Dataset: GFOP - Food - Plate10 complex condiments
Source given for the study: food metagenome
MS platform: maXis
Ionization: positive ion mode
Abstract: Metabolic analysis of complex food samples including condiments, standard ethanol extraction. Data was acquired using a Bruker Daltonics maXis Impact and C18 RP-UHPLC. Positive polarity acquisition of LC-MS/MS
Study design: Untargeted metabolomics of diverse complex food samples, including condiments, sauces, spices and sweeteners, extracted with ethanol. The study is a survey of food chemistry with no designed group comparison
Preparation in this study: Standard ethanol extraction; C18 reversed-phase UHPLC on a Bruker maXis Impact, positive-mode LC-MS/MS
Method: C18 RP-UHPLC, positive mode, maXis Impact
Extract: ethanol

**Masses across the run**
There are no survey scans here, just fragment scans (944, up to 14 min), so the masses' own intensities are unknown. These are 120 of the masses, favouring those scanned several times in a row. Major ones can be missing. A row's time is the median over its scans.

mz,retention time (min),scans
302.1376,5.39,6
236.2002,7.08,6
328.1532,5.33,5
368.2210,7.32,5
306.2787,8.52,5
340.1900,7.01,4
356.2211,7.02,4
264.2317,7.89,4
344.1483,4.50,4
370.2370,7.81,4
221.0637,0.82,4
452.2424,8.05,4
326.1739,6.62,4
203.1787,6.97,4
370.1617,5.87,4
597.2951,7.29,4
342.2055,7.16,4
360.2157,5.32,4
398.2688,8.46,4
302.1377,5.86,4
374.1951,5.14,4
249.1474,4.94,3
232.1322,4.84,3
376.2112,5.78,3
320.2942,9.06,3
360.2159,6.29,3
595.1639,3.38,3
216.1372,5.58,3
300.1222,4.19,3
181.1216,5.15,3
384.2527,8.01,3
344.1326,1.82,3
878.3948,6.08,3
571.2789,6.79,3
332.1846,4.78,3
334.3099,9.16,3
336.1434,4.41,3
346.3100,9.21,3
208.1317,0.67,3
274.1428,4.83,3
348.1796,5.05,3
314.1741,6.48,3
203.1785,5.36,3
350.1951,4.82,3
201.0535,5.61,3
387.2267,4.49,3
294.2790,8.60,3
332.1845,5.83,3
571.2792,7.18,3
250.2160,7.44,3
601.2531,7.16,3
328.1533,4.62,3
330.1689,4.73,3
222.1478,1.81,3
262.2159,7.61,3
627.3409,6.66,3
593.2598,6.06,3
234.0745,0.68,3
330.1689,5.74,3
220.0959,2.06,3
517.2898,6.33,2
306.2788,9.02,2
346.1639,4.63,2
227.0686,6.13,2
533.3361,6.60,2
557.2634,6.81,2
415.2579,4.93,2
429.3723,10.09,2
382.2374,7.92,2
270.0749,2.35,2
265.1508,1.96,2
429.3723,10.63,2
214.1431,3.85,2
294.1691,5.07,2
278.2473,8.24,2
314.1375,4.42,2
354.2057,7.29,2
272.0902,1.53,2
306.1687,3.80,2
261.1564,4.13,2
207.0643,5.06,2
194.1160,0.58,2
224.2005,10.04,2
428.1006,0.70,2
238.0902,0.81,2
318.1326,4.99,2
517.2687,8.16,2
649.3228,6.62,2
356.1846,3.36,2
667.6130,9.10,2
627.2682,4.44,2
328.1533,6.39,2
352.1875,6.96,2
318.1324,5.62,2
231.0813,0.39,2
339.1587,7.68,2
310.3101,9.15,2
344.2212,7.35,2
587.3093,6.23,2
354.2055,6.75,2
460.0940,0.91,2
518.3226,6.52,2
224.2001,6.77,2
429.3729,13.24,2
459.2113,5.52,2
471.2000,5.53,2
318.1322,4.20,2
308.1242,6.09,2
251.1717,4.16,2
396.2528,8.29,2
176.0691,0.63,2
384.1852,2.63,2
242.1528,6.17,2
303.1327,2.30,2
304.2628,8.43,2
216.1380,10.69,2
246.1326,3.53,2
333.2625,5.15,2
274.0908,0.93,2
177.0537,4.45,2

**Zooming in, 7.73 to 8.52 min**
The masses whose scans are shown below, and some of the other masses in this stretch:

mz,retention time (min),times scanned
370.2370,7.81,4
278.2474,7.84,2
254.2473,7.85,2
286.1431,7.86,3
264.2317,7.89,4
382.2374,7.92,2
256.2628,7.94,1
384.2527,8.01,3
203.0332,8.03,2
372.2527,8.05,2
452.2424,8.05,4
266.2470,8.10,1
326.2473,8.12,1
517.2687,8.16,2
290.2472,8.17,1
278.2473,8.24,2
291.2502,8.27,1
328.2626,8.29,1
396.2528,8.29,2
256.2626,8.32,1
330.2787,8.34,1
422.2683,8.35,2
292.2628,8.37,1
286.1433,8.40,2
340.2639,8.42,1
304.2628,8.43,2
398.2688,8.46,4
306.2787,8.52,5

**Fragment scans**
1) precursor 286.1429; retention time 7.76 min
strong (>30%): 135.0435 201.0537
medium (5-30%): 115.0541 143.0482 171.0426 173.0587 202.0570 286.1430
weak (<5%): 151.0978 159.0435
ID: Neutral formula C17H19NO3 ([M+H]+); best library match Piperine, SMILES O=C(C=CC=Cc1ccc2c(c1)OCO2)N1CCCCC1. (Alkaloids and derivatives).
Annotated peaks: 115.0541 C9H7+ | 143.0482 C10H7O+ | 159.0435 C10H7O2+ | 171.0426 C11H7O2+ | 173.0587 C11H9O2+ (*C=CC=Cc1ccc2c(c1)OCO2) | 201.0537 C12H9O3+ (*C(=O)C=CC=Cc1ccc2c(c1)OCO2) | 286.1430 C17H20NO3+ (precursor)

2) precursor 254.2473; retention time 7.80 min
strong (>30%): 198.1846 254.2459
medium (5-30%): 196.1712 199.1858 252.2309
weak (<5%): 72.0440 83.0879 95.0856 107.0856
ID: Composition C16H32NO+; not identified further.
Annotated peaks: 72.0440 C3H6NO+ | 95.0856 C7H11+ | 198.1846 C12H24NO+ | 254.2459 C16H32NO+ (precursor)

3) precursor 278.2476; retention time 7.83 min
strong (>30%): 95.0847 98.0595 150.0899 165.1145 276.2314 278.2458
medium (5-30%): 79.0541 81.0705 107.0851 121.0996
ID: A weak lead: FA 14:3 amide of isobutylamine, C18H31NO, [M+H]+.
Annotated peaks: 79.0541 C6H7+ | 81.0705 C6H9+ | 95.0847 C7H11+ | 98.0595 C5H8NO+ | 107.0851 C8H11+ | 121.0996 C9H13+ | 150.0899 C9H12NO+ | 165.1145 C10H15NO+• | 278.2458 C18H32NO+ (precursor)

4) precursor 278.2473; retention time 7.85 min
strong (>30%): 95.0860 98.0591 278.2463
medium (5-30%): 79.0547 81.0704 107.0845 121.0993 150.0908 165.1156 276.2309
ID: A weak lead: FA 14:3 amide of isobutylamine, C18H31NO, [M+H]+.
Annotated peaks: 79.0547 C6H7+ | 81.0704 C6H9+ | 95.0860 C7H11+ | 98.0591 C5H8NO+ | 107.0845 C8H11+ | 150.0908 C9H12NO+ | 278.2463 C18H32NO+ (precursor)

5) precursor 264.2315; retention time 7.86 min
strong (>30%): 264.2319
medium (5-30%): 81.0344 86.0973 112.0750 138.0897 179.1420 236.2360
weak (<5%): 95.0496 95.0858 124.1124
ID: A weak lead: FA 12:2 amide of piperidine, C17H29NO, [M+H]+. A better scan would help confirm this.
Annotated peaks: 95.0496 C6H7O+ | 95.0858 C7H11+ | 112.0750 C6H10NO+ | 124.1124 C8H14N+ | 138.0897 C8H12NO+ | 179.1420 C12H19O+ | 236.2360 C16H30N+ | 264.2319 C17H30NO+ (precursor)

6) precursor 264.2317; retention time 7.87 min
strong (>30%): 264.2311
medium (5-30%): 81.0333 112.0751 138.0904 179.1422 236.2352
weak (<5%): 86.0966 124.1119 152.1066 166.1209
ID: A weak lead: FA 12:2 amide of piperidine, C17H29NO, [M+H]+.
Annotated peaks: 81.0333 C5H5O+ | 86.0966 C5H12N+ | 112.0751 C6H10NO+ | 124.1119 C8H14N+ | 138.0904 C8H12NO+ | 152.1066 C9H14NO+ | 166.1209 C10H16NO+ | 179.1422 C12H19O+ | 236.2352 C16H30N+ | 264.2311 C17H30NO+ (precursor)

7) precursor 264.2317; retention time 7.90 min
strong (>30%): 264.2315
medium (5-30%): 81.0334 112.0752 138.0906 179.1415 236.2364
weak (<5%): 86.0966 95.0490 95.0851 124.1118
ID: A weak lead: FA 12:2 amide of piperidine, C17H29NO, [M+H]+.
Annotated peaks: 81.0334 C5H5O+ | 86.0966 C5H12N+ | 95.0490 C6H7O+ | 95.0851 C7H11+ | 112.0752 C6H10NO+ | 124.1118 C8H14N+ | 138.0906 C8H12NO+ | 179.1415 C12H19O+ | 236.2364 C16H30N+ | 264.2315 C17H30NO+ (precursor)

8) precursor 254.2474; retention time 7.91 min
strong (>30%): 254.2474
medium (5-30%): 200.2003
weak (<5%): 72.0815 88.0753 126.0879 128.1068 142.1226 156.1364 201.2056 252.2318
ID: Composition C16H32NO+; not identified further.
Annotated peaks: 88.0753 C4H10NO+ | 128.1068 C7H14NO+ | 142.1226 C8H16NO+ | 200.2003 C12H26NO+ | 254.2474 C16H32NO+ (precursor)

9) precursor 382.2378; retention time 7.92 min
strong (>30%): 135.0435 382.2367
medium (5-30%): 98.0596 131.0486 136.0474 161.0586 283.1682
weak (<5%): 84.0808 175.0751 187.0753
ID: Composition C24H32NO3+; not identified further. Class: Benzodioxoles.
Annotated peaks: 84.0808 C5H10N+ | 98.0596 C5H8NO+ | 131.0486 C9H7O+ | 161.0586 C10H9O2+ | 175.0751 C11H11O2+ | 187.0753 C12H11O2+ | 283.1682 C19H23O2+ | 382.2367 C24H32NO3+ (precursor)

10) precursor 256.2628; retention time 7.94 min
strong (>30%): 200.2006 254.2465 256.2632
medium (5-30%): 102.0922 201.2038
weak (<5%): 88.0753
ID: Likely formula C16H33NO ([M+H]+, ion C16H34NO+).
Ranked candidates for C16H33NO [M+H]+: CCCCCCCCCCCC(=O)NCC(C)C, p=11% | N-butyldodecanamide, CCCCCCCCCCCC(=O)NCCCC, p=4% | not listed, p=85%
Annotated peaks: 200.2006 C12H26NO+ | 256.2632 C16H34NO+ (precursor)

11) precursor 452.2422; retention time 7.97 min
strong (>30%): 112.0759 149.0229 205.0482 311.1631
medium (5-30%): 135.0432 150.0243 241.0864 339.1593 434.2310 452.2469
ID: Best ion formula, uncertain: C27H34NO5+. A better scan would help confirm this.
Annotated peaks: 112.0759 C6H10NO+ | 149.0229 C8H5O3+ | 205.0482 C11H9O4+ | 241.0864 C18H11N+• | 311.1631 C20H23O3+ | 339.1593 C21H23O4+ | 434.2310 C27H32NO4+

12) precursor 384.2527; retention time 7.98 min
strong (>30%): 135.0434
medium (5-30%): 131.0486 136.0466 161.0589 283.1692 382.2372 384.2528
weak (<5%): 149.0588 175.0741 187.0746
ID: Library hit: guineensine; C24H33NO3; [M+H]+; CC(C)CNC(=O)C=CC=CCCCCCCC=Cc1ccc2c(c1)OCO2. Chain, branch and double-bond positions are not determined. Compound class: Benzodioxoles.
Annotated peaks: 131.0486 C9H7O+ | 149.0588 C9H9O2+ | 161.0589 C10H9O2+ | 175.0741 C11H11O2+ | 187.0746 C12H11O2+ | 283.1692 C19H23O2+ | 384.2528 C24H34NO3+ (precursor)

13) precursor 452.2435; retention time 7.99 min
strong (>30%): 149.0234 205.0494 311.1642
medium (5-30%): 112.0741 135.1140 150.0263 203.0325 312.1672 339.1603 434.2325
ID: Best ion formula, uncertain: C27H34NO5+. A better scan would help confirm this.
Annotated peaks: 149.0234 C8H5O3+ | 203.0325 C11H7O4+ | 205.0494 C11H9O4+ | 311.1642 C20H23O3+ | 339.1603 C24H21NO+• | 434.2325 C27H32NO4+

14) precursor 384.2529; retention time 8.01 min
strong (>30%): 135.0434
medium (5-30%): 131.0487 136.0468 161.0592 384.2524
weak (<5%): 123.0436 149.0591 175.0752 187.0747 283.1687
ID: [M+H]+ of guineensine (C24H33NO3); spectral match. CC(C)CNC(=O)C=CC=CCCCCCCC=Cc1ccc2c(c1)OCO2 Chain isomers are possible. Compound class: Benzodioxoles.
Annotated peaks: 123.0436 C7H7O2+ | 131.0487 C9H7O+ | 149.0591 C9H9O2+ | 161.0592 C10H9O2+ | 175.0752 C11H11O2+ | 187.0747 C12H11O2+ | 283.1687 C19H23O2+ | 384.2524 C24H34NO3+ (precursor)

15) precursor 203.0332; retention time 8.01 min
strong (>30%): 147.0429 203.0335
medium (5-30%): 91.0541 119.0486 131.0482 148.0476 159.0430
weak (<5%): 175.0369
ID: Composition C11H7O4+; not identified further. Class: Coumarins and derivatives.
Annotated peaks: 119.0486 C8H7O+ | 131.0482 C9H7O+ | 147.0429 C9H7O2+ | 159.0430 C10H7O2+ | 203.0335 C11H7O4+ (precursor)

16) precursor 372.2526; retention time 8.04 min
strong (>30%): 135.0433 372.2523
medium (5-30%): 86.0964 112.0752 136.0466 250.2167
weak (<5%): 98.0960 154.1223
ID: Likely formula C23H33NO3 ([M+H]+, ion C23H34NO3+). Class: Benzodioxoles.
Ranked candidates for C23H33NO3 [M+H]+: 11-(1,3-benzodioxol-5-yl)-1-piperidin-1-ylundec-10-en-1-one, O=C(CCCCCCCCC=Cc1ccc2c(c1)OCO2)N1CCCCC1 (in silico), p=22% | not listed, p=78%
Annotated peaks: 86.0964 C5H12N+ | 98.0960 C6H12N+ | 112.0752 C6H10NO+ | 250.2167 C16H28NO+ | 372.2523 C23H34NO3+ (precursor)

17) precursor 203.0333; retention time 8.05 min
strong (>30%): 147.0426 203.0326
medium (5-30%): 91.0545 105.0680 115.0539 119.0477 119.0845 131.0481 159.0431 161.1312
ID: Composition C11H7O4+; not identified further. Class: Coumarins and derivatives.
Annotated peaks: 115.0539 C9H7+ | 119.0477 C8H7O+ | 131.0481 C9H7O+ | 147.0426 C9H7O2+ | 159.0431 C10H7O2+ | 203.0326 C11H7O4+ (precursor)

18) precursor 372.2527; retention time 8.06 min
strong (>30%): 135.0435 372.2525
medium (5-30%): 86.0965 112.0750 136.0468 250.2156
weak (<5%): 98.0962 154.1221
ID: Likely formula C23H33NO3 ([M+H]+, ion C23H34NO3+). Class: Benzodioxoles.
Ranked candidates for C23H33NO3 [M+H]+: 11-(1,3-benzodioxol-5-yl)-1-piperidin-1-ylundec-10-en-1-one, O=C(CCCCCCCCC=Cc1ccc2c(c1)OCO2)N1CCCCC1 (in silico), p=22% | not listed, p=78%
Annotated peaks: 86.0965 C5H12N+ | 98.0962 C6H12N+ | 112.0750 C6H10NO+ | 250.2156 C16H28NO+ | 372.2525 C23H34NO3+ (precursor)

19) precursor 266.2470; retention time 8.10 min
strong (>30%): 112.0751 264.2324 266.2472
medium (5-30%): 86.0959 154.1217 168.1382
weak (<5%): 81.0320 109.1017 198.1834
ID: Composition C17H32NO+; not identified further. Class: Piperidines.
Annotated peaks: 86.0959 C5H12N+ | 112.0751 C6H10NO+ | 154.1217 C9H16NO+ | 168.1382 C10H18NO+ | 198.1834 C12H24NO+ | 266.2472 C17H32NO+ (precursor)

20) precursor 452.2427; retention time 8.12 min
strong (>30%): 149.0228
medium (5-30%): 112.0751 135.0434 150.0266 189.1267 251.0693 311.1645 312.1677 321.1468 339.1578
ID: Composition C27H34NO5+; not identified further.
Annotated peaks: 112.0751 C6H10NO+ | 149.0228 C8H5O3+ | 189.1267 C13H17O+ | 251.0693 C16H11O3+ | 321.1468 C21H21O3+ | 339.1578 C21H23O4+

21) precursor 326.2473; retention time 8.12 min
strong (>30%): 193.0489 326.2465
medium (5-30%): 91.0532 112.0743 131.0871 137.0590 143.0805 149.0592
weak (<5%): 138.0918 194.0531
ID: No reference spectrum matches. No confident formula. Fragments with one fitting formula: 91.0532 C7H7+.

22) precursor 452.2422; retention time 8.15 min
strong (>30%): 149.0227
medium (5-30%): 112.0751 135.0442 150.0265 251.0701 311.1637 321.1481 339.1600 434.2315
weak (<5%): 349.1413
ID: Composition C27H34NO5+; not identified further.
Annotated peaks: 112.0751 C6H10NO+ | 149.0227 C8H5O3+ | 251.0701 C16H11O3+ | 311.1637 C20H23O3+ | 321.1481 C21H21O3+ | 339.1600 C24H21NO+• | 349.1413 C22H21O4+ | 434.2315 C27H32NO4+

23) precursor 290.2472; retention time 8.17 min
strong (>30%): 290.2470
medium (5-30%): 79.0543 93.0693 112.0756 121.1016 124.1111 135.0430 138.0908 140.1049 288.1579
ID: Probably FA 14:3 amide of piperidine, C19H31NO, as [M+H]+.
Annotated peaks: 79.0543 C6H7+ | 93.0693 C7H9+ | 112.0756 C6H10NO+ | 121.1016 C9H13+ | 124.1111 C8H14N+ | 138.0908 C8H12NO+ | 290.2470 C19H32NO+ (precursor)

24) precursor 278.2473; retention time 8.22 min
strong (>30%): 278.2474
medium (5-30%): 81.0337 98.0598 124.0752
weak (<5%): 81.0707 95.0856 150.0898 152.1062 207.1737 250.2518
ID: A weak lead: FA 14:2 amide of pyrrolidine, C18H31NO, [M+H]+.
Annotated peaks: 81.0337 C5H5O+ | 95.0856 C7H11+ | 98.0598 C5H8NO+ | 124.0752 C7H10NO+ | 150.0898 C9H12NO+ | 152.1062 C9H14NO+ | 207.1737 C14H23O+ | 250.2518 C17H32N+ | 278.2474 C18H32NO+ (precursor)

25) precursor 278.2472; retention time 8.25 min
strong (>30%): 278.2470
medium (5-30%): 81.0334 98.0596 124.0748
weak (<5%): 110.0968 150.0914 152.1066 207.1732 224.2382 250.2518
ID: A weak lead: FA 14:2 amide of pyrrolidine, C18H31NO, [M+H]+.
Annotated peaks: 81.0334 C5H5O+ | 98.0596 C5H8NO+ | 110.0968 C7H12N+ | 124.0748 C7H10NO+ | 150.0914 C9H12NO+ | 152.1066 C9H14NO+ | 207.1732 C14H23O+ | 250.2518 C17H32N+ | 278.2470 C18H32NO+ (precursor)

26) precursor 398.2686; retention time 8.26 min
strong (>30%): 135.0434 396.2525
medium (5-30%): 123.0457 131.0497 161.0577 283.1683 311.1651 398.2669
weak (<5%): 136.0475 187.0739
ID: Composition C25H36NO3+; not identified further. Class: Benzodioxoles.
Annotated peaks: 187.0739 C12H11O2+ | 283.1683 C19H23O2+ | 398.2669 C25H36NO3+ (precursor)

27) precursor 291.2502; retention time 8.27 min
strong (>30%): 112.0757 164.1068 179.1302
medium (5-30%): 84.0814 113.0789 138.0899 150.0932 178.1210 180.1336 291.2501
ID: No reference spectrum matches. No confident formula.

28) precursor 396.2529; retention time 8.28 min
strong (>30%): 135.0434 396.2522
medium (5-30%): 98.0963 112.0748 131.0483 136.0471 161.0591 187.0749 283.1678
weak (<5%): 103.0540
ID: Putatively Piperchabamide c (C25H33NO3, [M+H]+): O=C(C=CC=CCCCCCCC=Cc1ccc2c(c1)OCO2)N1CCCCC1 Chain, branch and double-bond positions are not determined. Belongs to Organoheterocyclic compounds > Benzodioxoles.
Annotated peaks: 98.0963 C6H12N+ | 103.0540 C8H7+ | 112.0748 C6H10NO+ | 131.0483 C9H7O+ | 161.0591 C10H9O2+ | 187.0749 C12H11O2+ | 283.1678 C19H23O2+ | 396.2522 C25H34NO3+ (precursor)

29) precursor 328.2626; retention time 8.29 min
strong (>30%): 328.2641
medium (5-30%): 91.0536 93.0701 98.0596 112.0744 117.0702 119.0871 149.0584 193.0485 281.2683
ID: Best ion formula, uncertain: C22H34NO+.

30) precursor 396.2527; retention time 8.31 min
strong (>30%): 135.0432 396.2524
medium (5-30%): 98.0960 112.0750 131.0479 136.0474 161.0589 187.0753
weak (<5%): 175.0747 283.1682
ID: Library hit: Piperchabamide c; C25H33NO3; [M+H]+; O=C(C=CC=CCCCCCCC=Cc1ccc2c(c1)OCO2)N1CCCCC1. Chain, branch and double-bond positions are not determined. Belongs to Organoheterocyclic compounds > Benzodioxoles.
Annotated peaks: 98.0960 C6H12N+ | 112.0750 C6H10NO+ | 131.0479 C9H7O+ | 161.0589 C10H9O2+ | 175.0747 C11H11O2+ | 187.0753 C12H11O2+ | 283.1682 C19H23O2+ | 396.2524 C25H34NO3+ (precursor)

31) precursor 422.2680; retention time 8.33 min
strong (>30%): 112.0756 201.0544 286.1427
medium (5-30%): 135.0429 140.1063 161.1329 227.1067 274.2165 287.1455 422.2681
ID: Best ion formula, uncertain: C27H36NO3+.
Annotated peaks: 112.0756 C6H10NO+ | 140.1063 C8H14NO+ | 201.0544 C12H9O3+ | 227.1067 C15H15O2+ | 274.2165 C18H28NO+ | 286.1427 C17H20NO3+ | 422.2681 C27H36NO3+ (precursor)

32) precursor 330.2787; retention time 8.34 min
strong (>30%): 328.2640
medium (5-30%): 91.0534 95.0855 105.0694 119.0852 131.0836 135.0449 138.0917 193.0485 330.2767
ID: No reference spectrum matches. No confident formula. Fragments with one fitting formula: 119.0852 C9H11+, 105.0694 C8H9+, 95.0855 C7H11+, 91.0534 C7H7+.

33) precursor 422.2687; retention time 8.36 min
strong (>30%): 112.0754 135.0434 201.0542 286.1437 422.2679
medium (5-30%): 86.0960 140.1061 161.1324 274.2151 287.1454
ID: Best ion formula, uncertain: C27H36NO3+.
Annotated peaks: 86.0960 C5H12N+ | 112.0754 C6H10NO+ | 140.1061 C8H14NO+ | 161.1324 C12H17+ | 201.0542 C12H9O3+ | 274.2151 C18H28NO+ | 286.1437 C17H20NO3+ | 422.2679 C27H36NO3+ (precursor)

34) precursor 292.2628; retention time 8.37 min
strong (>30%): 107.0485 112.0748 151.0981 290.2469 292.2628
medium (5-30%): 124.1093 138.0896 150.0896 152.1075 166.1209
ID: Likely formula C19H33NO ([M+H]+, ion C19H34NO+).
Annotated peaks: 107.0485 C7H7O+ | 112.0748 C6H10NO+ | 151.0981 C9H13NO+• | 166.1209 C10H16NO+ | 292.2628 C19H34NO+ (precursor)

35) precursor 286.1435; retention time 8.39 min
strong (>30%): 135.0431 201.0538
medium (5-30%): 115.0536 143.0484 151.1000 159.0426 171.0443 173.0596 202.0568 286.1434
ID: [M+H]+, C17H19NO3, O=C(C=CC=Cc1ccc2c(c1)OCO2)N1CCCCC1, Piperine [level 2]. (Alkaloids and derivatives).
Annotated peaks: 115.0536 C9H7+ | 143.0484 C10H7O+ | 159.0426 C10H7O2+ | 173.0596 C11H9O2+ (*C=CC=Cc1ccc2c(c1)OCO2) | 201.0538 C12H9O3+ (*C(=O)C=CC=Cc1ccc2c(c1)OCO2) | 286.1434 C17H20NO3+ (precursor)

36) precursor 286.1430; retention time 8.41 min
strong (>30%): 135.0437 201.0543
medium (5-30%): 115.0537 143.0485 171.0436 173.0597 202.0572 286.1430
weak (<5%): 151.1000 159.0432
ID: [M+H]+ of Piperine (C17H19NO3); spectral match. O=C(C=CC=Cc1ccc2c(c1)OCO2)N1CCCCC1. (Alkaloids and derivatives).
Annotated peaks: 115.0537 C9H7+ | 143.0485 C10H7O+ | 159.0432 C10H7O2+ | 171.0436 C11H7O2+ | 173.0597 C11H9O2+ (*C=CC=Cc1ccc2c(c1)OCO2) | 201.0543 C12H9O3+ (*C(=O)C=CC=Cc1ccc2c(c1)OCO2) | 286.1430 C17H20NO3+ (precursor)

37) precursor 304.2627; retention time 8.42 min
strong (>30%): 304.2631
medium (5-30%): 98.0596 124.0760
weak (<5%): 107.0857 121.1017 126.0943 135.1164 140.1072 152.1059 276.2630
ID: A weak lead: FA 16:3 amide of pyrrolidine, C20H33NO, [M+H]+.
Annotated peaks: 98.0596 C5H8NO+ | 107.0857 C8H11+ | 124.0760 C7H10NO+ | 135.1164 C10H15+ | 140.1072 C8H14NO+ | 152.1059 C9H14NO+ | 304.2631 C20H34NO+ (precursor)

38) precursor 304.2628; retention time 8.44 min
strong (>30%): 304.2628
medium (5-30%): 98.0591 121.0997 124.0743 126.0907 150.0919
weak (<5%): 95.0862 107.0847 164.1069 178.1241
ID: A weak lead: FA 16:3 amide of pyrrolidine, C20H33NO, [M+H]+.
Annotated peaks: 98.0591 C5H8NO+ | 107.0847 C8H11+ | 121.0997 C9H13+ | 124.0743 C7H10NO+ | 126.0907 C7H12NO+ | 164.1069 C10H14NO+ | 304.2628 C20H34NO+ (precursor)

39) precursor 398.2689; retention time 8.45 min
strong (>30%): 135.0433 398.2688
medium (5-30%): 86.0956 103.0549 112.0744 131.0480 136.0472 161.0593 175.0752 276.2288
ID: Tentatively O=C(C=CCCCCCCCCC=Cc1ccc2c(c1)OCO2)N1CCCCC1 or a related isomer (C25H35NO3, [M+H]+). Class: Benzodioxoles.
Annotated peaks: 86.0956 C5H12N+ | 112.0744 C6H10NO+ | 131.0480 C9H7O+ | 161.0593 C10H9O2+ | 175.0752 C11H11O2+ | 398.2688 C25H36NO3+ (precursor)

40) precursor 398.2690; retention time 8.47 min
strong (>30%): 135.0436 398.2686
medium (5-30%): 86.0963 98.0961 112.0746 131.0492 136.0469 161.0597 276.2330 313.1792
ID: Tentatively O=C(C=CCCCCCCCCC=Cc1ccc2c(c1)OCO2)N1CCCCC1 or a related isomer (C25H35NO3, [M+H]+). Class: Benzodioxoles.
Annotated peaks: 86.0963 C5H12N+ | 98.0961 C6H12N+ | 112.0746 C6H10NO+ | 131.0492 C9H7O+ | 161.0597 C10H9O2+ | 313.1792 C20H25O3+ | 398.2686 C25H36NO3+ (precursor)

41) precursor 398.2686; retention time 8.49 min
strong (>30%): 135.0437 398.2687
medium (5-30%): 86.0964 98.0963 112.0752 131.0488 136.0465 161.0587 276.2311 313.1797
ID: Tentatively O=C(C=CCCCCCCCCC=Cc1ccc2c(c1)OCO2)N1CCCCC1 or a related isomer (C25H35NO3, [M+H]+). Class: Benzodioxoles.
Annotated peaks: 86.0964 C5H12N+ | 98.0963 C6H12N+ | 112.0752 C6H10NO+ | 131.0488 C9H7O+ | 161.0587 C10H9O2+ | 276.2311 C18H30NO+ | 313.1797 C20H25O3+ | 398.2687 C25H36NO3+ (precursor)

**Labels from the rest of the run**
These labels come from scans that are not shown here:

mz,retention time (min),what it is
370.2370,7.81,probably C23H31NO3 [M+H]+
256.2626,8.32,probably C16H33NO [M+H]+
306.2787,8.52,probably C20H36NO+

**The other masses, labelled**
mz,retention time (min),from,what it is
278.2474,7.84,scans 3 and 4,"tentatively FA 14:3 amide of isobutylamine, C18H31NO [M+H]+"
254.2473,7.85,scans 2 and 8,C16H32NO+
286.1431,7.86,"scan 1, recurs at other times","putatively Piperine, C17H19NO3 [M+H]+ (perhaps background, or a peak's tail)"
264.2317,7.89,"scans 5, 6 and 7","tentatively FA 12:2 amide of piperidine, C17H29NO [M+H]+"
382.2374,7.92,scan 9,C24H32NO3+
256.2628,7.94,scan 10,probably C16H33NO [M+H]+
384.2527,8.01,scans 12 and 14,"putatively guineensine or an isomer, C24H33NO3 [M+H]+"
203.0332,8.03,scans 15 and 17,C11H7O4+
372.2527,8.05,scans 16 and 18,probably C23H33NO3 [M+H]+
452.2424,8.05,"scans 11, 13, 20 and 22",tentatively C27H34NO5+
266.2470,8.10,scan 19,C17H32NO+
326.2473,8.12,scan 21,not assigned
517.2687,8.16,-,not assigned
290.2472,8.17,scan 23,"likely FA 14:3 amide of piperidine, C19H31NO [M+H]+"
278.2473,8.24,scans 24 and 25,"tentatively FA 14:2 amide of pyrrolidine, C18H31NO [M+H]+"
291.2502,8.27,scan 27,not assigned
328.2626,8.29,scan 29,tentatively C22H34NO+
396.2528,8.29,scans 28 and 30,"putatively Piperchabamide c or an isomer, C25H33NO3 [M+H]+"
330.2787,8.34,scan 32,not assigned
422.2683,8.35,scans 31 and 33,tentatively C27H36NO3+
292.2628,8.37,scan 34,probably C19H33NO [M+H]+
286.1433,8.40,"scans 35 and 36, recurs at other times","putatively Piperine, C17H19NO3 [M+H]+ (perhaps background, or a peak's tail)"
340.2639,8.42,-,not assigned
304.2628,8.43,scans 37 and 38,"tentatively FA 16:3 amide of pyrrolidine, C20H33NO [M+H]+"
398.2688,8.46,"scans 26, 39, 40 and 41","tentatively O=C(C=CCCCCCCCCC=Cc1ccc2c(c1)OCO2)N1CCCCC1 or an isomer, C25H35NO3 [M+H]+"